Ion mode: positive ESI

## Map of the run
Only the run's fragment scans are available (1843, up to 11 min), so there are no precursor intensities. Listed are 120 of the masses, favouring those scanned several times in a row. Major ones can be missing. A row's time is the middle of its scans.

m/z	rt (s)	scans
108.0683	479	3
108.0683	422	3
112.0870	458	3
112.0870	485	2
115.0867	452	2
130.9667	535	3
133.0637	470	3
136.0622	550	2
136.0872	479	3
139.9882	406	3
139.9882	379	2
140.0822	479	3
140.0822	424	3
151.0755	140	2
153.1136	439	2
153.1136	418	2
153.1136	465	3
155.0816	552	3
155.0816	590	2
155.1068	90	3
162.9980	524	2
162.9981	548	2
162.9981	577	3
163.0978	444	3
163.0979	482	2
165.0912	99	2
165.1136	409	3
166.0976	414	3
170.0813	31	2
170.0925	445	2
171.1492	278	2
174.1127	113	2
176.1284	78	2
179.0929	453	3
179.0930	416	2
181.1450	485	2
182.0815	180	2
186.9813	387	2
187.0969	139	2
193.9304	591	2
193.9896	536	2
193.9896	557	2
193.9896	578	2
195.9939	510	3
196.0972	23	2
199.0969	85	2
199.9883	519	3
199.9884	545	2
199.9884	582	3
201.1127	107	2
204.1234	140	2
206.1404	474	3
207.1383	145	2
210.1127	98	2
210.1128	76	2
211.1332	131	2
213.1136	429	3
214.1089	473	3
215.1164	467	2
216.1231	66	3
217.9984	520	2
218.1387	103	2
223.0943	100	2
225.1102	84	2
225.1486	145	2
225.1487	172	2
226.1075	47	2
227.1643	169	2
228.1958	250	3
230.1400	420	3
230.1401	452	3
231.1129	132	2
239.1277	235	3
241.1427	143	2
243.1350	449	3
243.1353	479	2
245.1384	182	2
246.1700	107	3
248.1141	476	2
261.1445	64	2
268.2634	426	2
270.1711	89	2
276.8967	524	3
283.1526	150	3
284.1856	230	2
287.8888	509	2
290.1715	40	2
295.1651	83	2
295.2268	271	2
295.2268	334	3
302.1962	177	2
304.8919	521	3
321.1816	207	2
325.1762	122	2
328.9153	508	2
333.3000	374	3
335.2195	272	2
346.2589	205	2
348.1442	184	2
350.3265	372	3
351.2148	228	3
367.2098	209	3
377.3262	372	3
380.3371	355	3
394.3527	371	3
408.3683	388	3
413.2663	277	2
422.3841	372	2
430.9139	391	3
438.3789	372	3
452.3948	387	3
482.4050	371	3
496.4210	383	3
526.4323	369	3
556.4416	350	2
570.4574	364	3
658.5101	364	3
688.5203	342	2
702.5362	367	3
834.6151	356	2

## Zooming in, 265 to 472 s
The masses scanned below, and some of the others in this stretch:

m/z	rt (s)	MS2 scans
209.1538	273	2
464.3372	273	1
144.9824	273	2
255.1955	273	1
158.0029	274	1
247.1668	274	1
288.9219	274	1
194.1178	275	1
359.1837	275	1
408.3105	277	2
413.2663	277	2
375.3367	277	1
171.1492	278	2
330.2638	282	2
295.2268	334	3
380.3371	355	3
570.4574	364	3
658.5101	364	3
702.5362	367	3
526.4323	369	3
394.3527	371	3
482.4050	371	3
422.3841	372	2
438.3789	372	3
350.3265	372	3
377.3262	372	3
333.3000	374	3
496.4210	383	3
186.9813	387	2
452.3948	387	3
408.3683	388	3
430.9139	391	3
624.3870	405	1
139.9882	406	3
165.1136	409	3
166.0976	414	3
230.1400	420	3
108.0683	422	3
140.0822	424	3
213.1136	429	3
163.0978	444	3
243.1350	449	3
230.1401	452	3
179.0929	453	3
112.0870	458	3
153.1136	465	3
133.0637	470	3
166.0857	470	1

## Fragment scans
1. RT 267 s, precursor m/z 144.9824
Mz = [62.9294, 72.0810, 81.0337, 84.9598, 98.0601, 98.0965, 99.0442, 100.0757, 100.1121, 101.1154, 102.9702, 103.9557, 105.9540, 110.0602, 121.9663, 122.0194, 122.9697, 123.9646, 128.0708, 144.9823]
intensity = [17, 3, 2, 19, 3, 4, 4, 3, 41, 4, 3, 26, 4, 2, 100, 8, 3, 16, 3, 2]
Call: Likely inorganic or metal-containing ion. This scan alone may not settle the call. Confidence 0.78.

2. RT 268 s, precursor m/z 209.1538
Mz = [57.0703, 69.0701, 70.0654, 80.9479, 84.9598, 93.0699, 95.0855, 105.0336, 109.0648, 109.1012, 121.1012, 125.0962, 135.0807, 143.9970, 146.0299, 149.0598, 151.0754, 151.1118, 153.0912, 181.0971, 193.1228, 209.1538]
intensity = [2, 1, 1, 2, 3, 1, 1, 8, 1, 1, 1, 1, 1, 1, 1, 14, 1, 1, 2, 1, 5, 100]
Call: Ion formula probably C13H21O2+.

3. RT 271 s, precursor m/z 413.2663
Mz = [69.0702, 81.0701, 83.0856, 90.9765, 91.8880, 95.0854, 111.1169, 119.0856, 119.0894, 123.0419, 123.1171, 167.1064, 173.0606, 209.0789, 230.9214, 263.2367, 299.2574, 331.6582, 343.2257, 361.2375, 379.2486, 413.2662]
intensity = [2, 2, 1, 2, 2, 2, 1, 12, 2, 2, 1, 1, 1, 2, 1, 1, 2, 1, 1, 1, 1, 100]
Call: Ion formula probably C24H38NaO4+. Confidence 0.61.
Peaks:
  413.2662 C24H38NaO4+ precursor
  361.2375 C22H33O4+ (loss of C2H5Na)
  299.2574 C18H35O3+
  263.2367 C18H31O+
  209.0789 C9H14NaO4+
  173.0606 C11H9O2+
  167.1064 C10H15O2+
  123.1171 C9H15+
  123.0419 C5H8NaO2+
  119.0856 C9H11+
  111.1169 C8H15+
  95.0854 C7H11+
  83.0856 C6H11+
  81.0701 C6H9+
  69.0702 C5H9+

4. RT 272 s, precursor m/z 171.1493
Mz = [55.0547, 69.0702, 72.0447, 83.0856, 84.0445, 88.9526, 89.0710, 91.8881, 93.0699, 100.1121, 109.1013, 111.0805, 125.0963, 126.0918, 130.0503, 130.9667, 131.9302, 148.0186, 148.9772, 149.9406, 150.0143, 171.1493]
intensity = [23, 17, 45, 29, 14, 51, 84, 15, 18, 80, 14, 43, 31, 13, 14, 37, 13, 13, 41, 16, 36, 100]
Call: C9H19N2O+; most likely C9H18N2O as [M+H]+. No structure assigned. Confidence 0.74.
Peaks:
  171.1493 C9H19N2O+ precursor
  126.0918 C7H12NO+ (loss of C2H7N)
  125.0963 C8H13O+ (loss of CH6N2)
  111.0805 C7H11O+ (loss of C2H8N2)
  109.1013 C8H13+ (loss of CH6N2O)
  100.1121 C6H14N+ (loss of C3H5NO)
  93.0699 C7H9+
  89.0710 C3H9N2O+ (loss of C6H10)
  84.0445 C4H6NO+ (loss of C5H13N)
  83.0856 C6H11+ (loss of C3H8N2O)
  72.0447 C3H6NO+ (loss of C6H13N)
  69.0702 C5H9+
  55.0547 C4H7+

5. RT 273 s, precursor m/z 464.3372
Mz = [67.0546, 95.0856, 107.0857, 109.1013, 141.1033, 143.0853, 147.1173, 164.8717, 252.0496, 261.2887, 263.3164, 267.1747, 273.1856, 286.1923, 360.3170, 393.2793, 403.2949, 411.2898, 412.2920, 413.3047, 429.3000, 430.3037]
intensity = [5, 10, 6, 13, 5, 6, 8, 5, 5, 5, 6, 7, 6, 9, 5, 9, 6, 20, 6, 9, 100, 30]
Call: C27H46NO5+; most likely C27H42O5 as [M+NH4]+. No structure assigned. Confidence 0.71. Class: Steroids and steroid derivatives.
Peaks:
  429.3000 C27H41O4+ (loss of H2O + NH3)
  411.2898 C27H39O3+ (loss of 2 H2O + NH3)
  393.2793 C27H37O2+
  273.1856 C18H25O2+
  147.1173 C11H15+
  143.0853 C11H11+
  109.1013 C8H13+
  107.0857 C8H11+
  95.0856 C7H11+
  67.0546 C5H7+

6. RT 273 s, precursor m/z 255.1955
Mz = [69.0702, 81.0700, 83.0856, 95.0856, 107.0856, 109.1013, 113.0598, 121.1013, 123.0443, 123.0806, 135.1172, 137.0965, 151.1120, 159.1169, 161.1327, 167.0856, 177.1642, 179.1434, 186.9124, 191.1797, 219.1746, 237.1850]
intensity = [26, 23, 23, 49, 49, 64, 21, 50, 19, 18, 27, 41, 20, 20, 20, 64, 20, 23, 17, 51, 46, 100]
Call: C15H27O3+; most likely C15H26O3 as [M+H]+. No structure assigned. Confidence 0.88.
Peaks:
  237.1850 C15H25O2+ (loss of H2O)
  219.1746 C15H23O+ (loss of 2 H2O)
  191.1797 C14H23+ (loss of CH2O2 + H2O)
  179.1434 C12H19O+ (loss of C3H8O2)
  177.1642 C13H21+ (loss of C2H6O3)
  161.1327 C12H17+
  159.1169 C12H15+
  151.1120 C10H15O+
  137.0965 C9H13O+
  135.1172 C10H15+
  123.0806 C8H11O+
  123.0443 C7H7O2+
  121.1013 C9H13+
  113.0598 C6H9O2+
  109.1013 C8H13+
  107.0856 C8H11+
  95.0856 C7H11+
  83.0856 C6H11+
  81.0700 C6H9+
  69.0702 C5H9+

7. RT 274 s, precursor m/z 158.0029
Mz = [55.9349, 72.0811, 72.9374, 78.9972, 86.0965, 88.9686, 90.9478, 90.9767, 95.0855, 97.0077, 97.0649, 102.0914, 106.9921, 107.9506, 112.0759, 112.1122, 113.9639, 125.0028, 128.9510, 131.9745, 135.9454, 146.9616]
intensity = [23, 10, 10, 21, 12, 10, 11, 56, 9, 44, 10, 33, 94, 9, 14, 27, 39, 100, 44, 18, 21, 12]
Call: No annotation.

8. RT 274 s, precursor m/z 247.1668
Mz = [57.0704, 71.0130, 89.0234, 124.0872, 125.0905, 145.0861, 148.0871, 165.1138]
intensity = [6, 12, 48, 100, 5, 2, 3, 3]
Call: Composition C14H24NaO2+; not identified further. Another ion of the same compound would help confirm this.

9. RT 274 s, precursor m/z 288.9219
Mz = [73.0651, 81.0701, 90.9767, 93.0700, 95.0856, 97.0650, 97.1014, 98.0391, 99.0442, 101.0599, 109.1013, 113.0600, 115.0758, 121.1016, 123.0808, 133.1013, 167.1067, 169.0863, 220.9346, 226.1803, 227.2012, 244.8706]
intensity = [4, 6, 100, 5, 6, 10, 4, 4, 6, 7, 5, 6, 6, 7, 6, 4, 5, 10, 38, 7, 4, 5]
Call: Small ions: 81.0701 C6H9+.

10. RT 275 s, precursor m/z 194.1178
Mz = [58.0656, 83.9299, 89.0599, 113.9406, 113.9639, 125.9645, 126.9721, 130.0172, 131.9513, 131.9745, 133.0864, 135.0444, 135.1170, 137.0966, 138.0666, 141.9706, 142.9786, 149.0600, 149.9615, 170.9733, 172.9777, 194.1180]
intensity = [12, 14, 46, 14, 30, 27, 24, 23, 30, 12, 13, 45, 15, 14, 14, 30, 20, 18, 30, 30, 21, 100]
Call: Ion formula probably C11H16NO2+. This scan alone may not settle the call. Some main peaks are unassigned, so the spectrum may be mixed.

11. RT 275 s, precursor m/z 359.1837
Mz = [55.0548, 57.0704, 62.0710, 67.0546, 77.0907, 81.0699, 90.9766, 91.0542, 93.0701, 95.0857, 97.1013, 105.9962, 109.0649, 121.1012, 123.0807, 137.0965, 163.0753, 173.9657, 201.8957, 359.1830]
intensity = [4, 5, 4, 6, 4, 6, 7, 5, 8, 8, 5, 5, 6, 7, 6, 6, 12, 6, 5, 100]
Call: Ion formula probably C19H28NaO5+. Another ion of the same compound would help confirm this. Confidence 0.73.
Peaks:
  359.1830 C19H28NaO5+ precursor
  163.0753 C10H11O2+
  137.0965 C9H13O+
  123.0807 C8H11O+
  121.1012 C9H13+
  109.0649 C7H9O+
  97.1013 C7H13+
  95.0857 C7H11+
  93.0701 C7H9+
  91.0542 C7H7+
  81.0699 C6H9+
  67.0546 C5H7+
  57.0704 C4H9+
  55.0548 C4H7+

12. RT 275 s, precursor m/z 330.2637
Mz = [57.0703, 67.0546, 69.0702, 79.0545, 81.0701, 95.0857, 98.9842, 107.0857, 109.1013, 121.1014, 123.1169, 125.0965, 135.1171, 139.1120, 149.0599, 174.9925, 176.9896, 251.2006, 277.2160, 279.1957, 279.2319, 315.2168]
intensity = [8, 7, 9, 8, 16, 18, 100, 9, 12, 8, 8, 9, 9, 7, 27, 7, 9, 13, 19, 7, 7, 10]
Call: C18H36NO4+; most likely C18H32O4 as [M+NH4]+. No structure assigned. Some main peaks are unassigned, so the spectrum may be mixed.

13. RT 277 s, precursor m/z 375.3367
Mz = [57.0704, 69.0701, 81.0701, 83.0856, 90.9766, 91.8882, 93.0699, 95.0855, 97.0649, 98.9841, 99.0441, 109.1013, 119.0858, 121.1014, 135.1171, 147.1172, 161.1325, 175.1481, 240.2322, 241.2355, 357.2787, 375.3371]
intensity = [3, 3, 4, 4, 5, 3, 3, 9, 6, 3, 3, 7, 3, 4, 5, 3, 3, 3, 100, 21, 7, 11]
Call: Tentatively benzyl-[3-(dodecanoylamino)propyl]-dimethylazanium, CCCCCCCCCCCC(=O)NCCC[N+](C)(C)Cc1ccccc1 or a related isomer (C24H43N2O, [M]+). Confidence 0.69. Class: Benzene and substituted derivatives.
Peaks:
  375.3371 C24H43N2O+ precursor
  240.2322 C15H30NO+
  135.1171 C10H15+
  109.1013 C8H13+
  97.0649 C6H9O+
  95.0855 C7H11+
  83.0856 C6H11+
  81.0701 C6H9+

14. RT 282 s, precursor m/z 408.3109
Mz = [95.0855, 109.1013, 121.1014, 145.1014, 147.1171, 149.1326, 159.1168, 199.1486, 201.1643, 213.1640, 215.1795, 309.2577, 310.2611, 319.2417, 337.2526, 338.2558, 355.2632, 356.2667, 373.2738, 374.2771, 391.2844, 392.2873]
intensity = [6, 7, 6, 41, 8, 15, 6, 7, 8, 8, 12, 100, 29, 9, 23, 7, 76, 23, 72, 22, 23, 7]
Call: Level 3: C24H38O4 | [M+NH4]+ | 12-Ketolithocholic acid or isomer | CC(CCC(=O)O)C1CCC2C3CCC4CC(O)CCC4(C)C3CC(=O)C12C. (Steroids and steroid derivatives).
Peaks:
  391.2844 C24H39O4+ (loss of NH3)
  373.2738 C24H37O3+ (loss of H2O + NH3)
  355.2632 C24H35O2+ (loss of 2 H2O + NH3)
  337.2526 C24H33O+
  309.2577 C23H33+
  215.1795 C16H23+
  213.1640 C16H21+
  201.1643 C15H21+
  199.1486 C15H19+
  159.1168 C12H15+
  149.1326 C11H17+
  147.1171 C11H15+
  145.1014 C11H13+
  121.1014 C9H13+
  109.1013 C8H13+
  95.0855 C7H11+

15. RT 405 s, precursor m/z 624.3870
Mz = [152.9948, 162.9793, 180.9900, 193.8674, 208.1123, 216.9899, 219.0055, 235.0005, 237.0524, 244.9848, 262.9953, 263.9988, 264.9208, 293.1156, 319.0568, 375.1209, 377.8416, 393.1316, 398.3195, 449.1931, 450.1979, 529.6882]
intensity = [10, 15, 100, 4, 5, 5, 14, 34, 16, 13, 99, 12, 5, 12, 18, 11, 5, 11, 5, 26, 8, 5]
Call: Ion formula probably C30H59NO10P+. Confidence 0.67.
Peaks:
  319.0568 C12H16O8P+
  293.1156 C12H22O6P+
  262.9953 C8H8O8P+
  244.9848 C8H6O7P+
  237.0524 C8H14O6P+
  235.0005 C7H8O7P+
  219.0055 C7H8O6P+
  216.9899 C7H6O6P+
  208.1123 C15H14N+
  180.9900 C4H6O6P+
  162.9793 C4H4O5P+
  152.9948 C3H6O5P+

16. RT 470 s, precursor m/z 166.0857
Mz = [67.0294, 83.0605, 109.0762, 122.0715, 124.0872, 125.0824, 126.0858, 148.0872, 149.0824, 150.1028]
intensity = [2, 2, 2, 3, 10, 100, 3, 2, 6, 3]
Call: Small ions: 149.0824 C7H9N4+, 125.0824 C5H9N4+, 124.0872 C6H10N3+.

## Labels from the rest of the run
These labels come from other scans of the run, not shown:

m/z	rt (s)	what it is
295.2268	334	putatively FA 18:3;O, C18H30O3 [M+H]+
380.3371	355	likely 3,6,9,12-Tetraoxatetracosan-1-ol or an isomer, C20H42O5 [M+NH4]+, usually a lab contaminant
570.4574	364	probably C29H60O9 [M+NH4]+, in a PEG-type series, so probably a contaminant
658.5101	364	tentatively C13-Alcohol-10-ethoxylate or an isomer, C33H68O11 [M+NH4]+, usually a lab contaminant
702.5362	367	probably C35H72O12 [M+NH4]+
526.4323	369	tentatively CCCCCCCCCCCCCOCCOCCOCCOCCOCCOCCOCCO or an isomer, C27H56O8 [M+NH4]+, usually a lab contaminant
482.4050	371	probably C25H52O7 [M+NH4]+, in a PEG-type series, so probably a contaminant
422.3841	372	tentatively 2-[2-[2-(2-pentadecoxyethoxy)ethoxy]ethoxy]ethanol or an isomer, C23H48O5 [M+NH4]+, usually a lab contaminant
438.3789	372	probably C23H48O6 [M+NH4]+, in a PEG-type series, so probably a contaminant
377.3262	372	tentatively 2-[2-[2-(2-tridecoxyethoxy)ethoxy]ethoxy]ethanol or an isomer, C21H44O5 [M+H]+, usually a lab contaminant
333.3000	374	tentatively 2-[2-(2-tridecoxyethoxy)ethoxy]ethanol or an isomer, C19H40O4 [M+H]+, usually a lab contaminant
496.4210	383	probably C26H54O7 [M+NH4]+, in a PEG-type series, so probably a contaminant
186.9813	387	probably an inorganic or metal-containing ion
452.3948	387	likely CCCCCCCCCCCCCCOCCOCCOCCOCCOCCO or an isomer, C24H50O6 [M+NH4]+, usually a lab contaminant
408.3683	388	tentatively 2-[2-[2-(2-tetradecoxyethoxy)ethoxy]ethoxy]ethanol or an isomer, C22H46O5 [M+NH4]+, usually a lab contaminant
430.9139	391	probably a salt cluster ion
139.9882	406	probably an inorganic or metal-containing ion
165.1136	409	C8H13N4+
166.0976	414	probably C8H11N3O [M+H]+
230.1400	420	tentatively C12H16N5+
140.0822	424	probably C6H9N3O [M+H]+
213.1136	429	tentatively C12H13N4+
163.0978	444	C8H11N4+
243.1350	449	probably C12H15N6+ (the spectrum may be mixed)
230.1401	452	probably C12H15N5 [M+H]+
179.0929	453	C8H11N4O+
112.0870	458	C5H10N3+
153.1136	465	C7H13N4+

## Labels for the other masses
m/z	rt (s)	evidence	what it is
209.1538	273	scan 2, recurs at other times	tentatively C13H21O2+ (perhaps background, or a peak's tail)
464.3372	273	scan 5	probably C27H42O5 [M+NH4]+
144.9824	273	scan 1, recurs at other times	probably an inorganic or metal-containing ion (perhaps background, or a peak's tail)
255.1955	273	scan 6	probably C15H26O3 [M+H]+
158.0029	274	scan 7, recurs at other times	unlabelled (perhaps background, or a peak's tail)
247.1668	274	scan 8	probably C14H24NaO2+
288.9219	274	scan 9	unlabelled
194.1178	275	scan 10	tentatively C11H16NO2+ (the spectrum may be mixed)
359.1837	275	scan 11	tentatively C19H28NaO5+
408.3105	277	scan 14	tentatively 12-Ketolithocholic acid or an isomer, C24H38O4 [M+NH4]+
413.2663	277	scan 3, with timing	probably [M+Na]+ of the molecule that gives 408.3105 (tentatively 12-Ketolithocholic acid or an isomer)
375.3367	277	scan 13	tentatively benzyl-[3-(dodecanoylamino)propyl]-dimethylazanium or an isomer, C24H43N2O [M]+, usually a lab contaminant
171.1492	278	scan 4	probably C9H18N2O [M+H]+
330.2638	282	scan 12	probably C18H32O4 [M+NH4]+ (the spectrum may be mixed)
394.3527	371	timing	probably [M+NH4]+ of the molecule that gives 377.3262 (C21H44O5), usually a lab contaminant
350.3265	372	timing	probably [M+NH4]+ of the molecule that gives 333.3000 (tentatively 2-[2-(2-tridecoxyethoxy)ethoxy]ethanol or an isomer), usually a lab contaminant
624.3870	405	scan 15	tentatively C30H59NO10P+
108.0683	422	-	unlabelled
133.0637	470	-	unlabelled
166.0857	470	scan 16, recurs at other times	unlabelled (perhaps background, or a peak's tail)

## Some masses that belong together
- At 277 s, 2 masses probably come from one molecule, tentatively 12-Ketolithocholic acid or an isomer (C24H38O4): 408.3105 [M+NH4]+ and 413.2663 [M+Na]+.
- At 372 s, 2 masses probably come from one molecule, tentatively 2-[2-[2-(2-tridecoxyethoxy)ethoxy]ethoxy]ethanol or an isomer (C21H44O5), usually a lab contaminant: 377.3262 [M+H]+ and 394.3527 [M+NH4]+.
- At 374 s, 2 masses probably come from one molecule, tentatively 2-[2-(2-tridecoxyethoxy)ethoxy]ethanol or an isomer (C19H40O4), usually a lab contaminant: 333.3000 [M+H]+ and 350.3265 [M+NH4]+.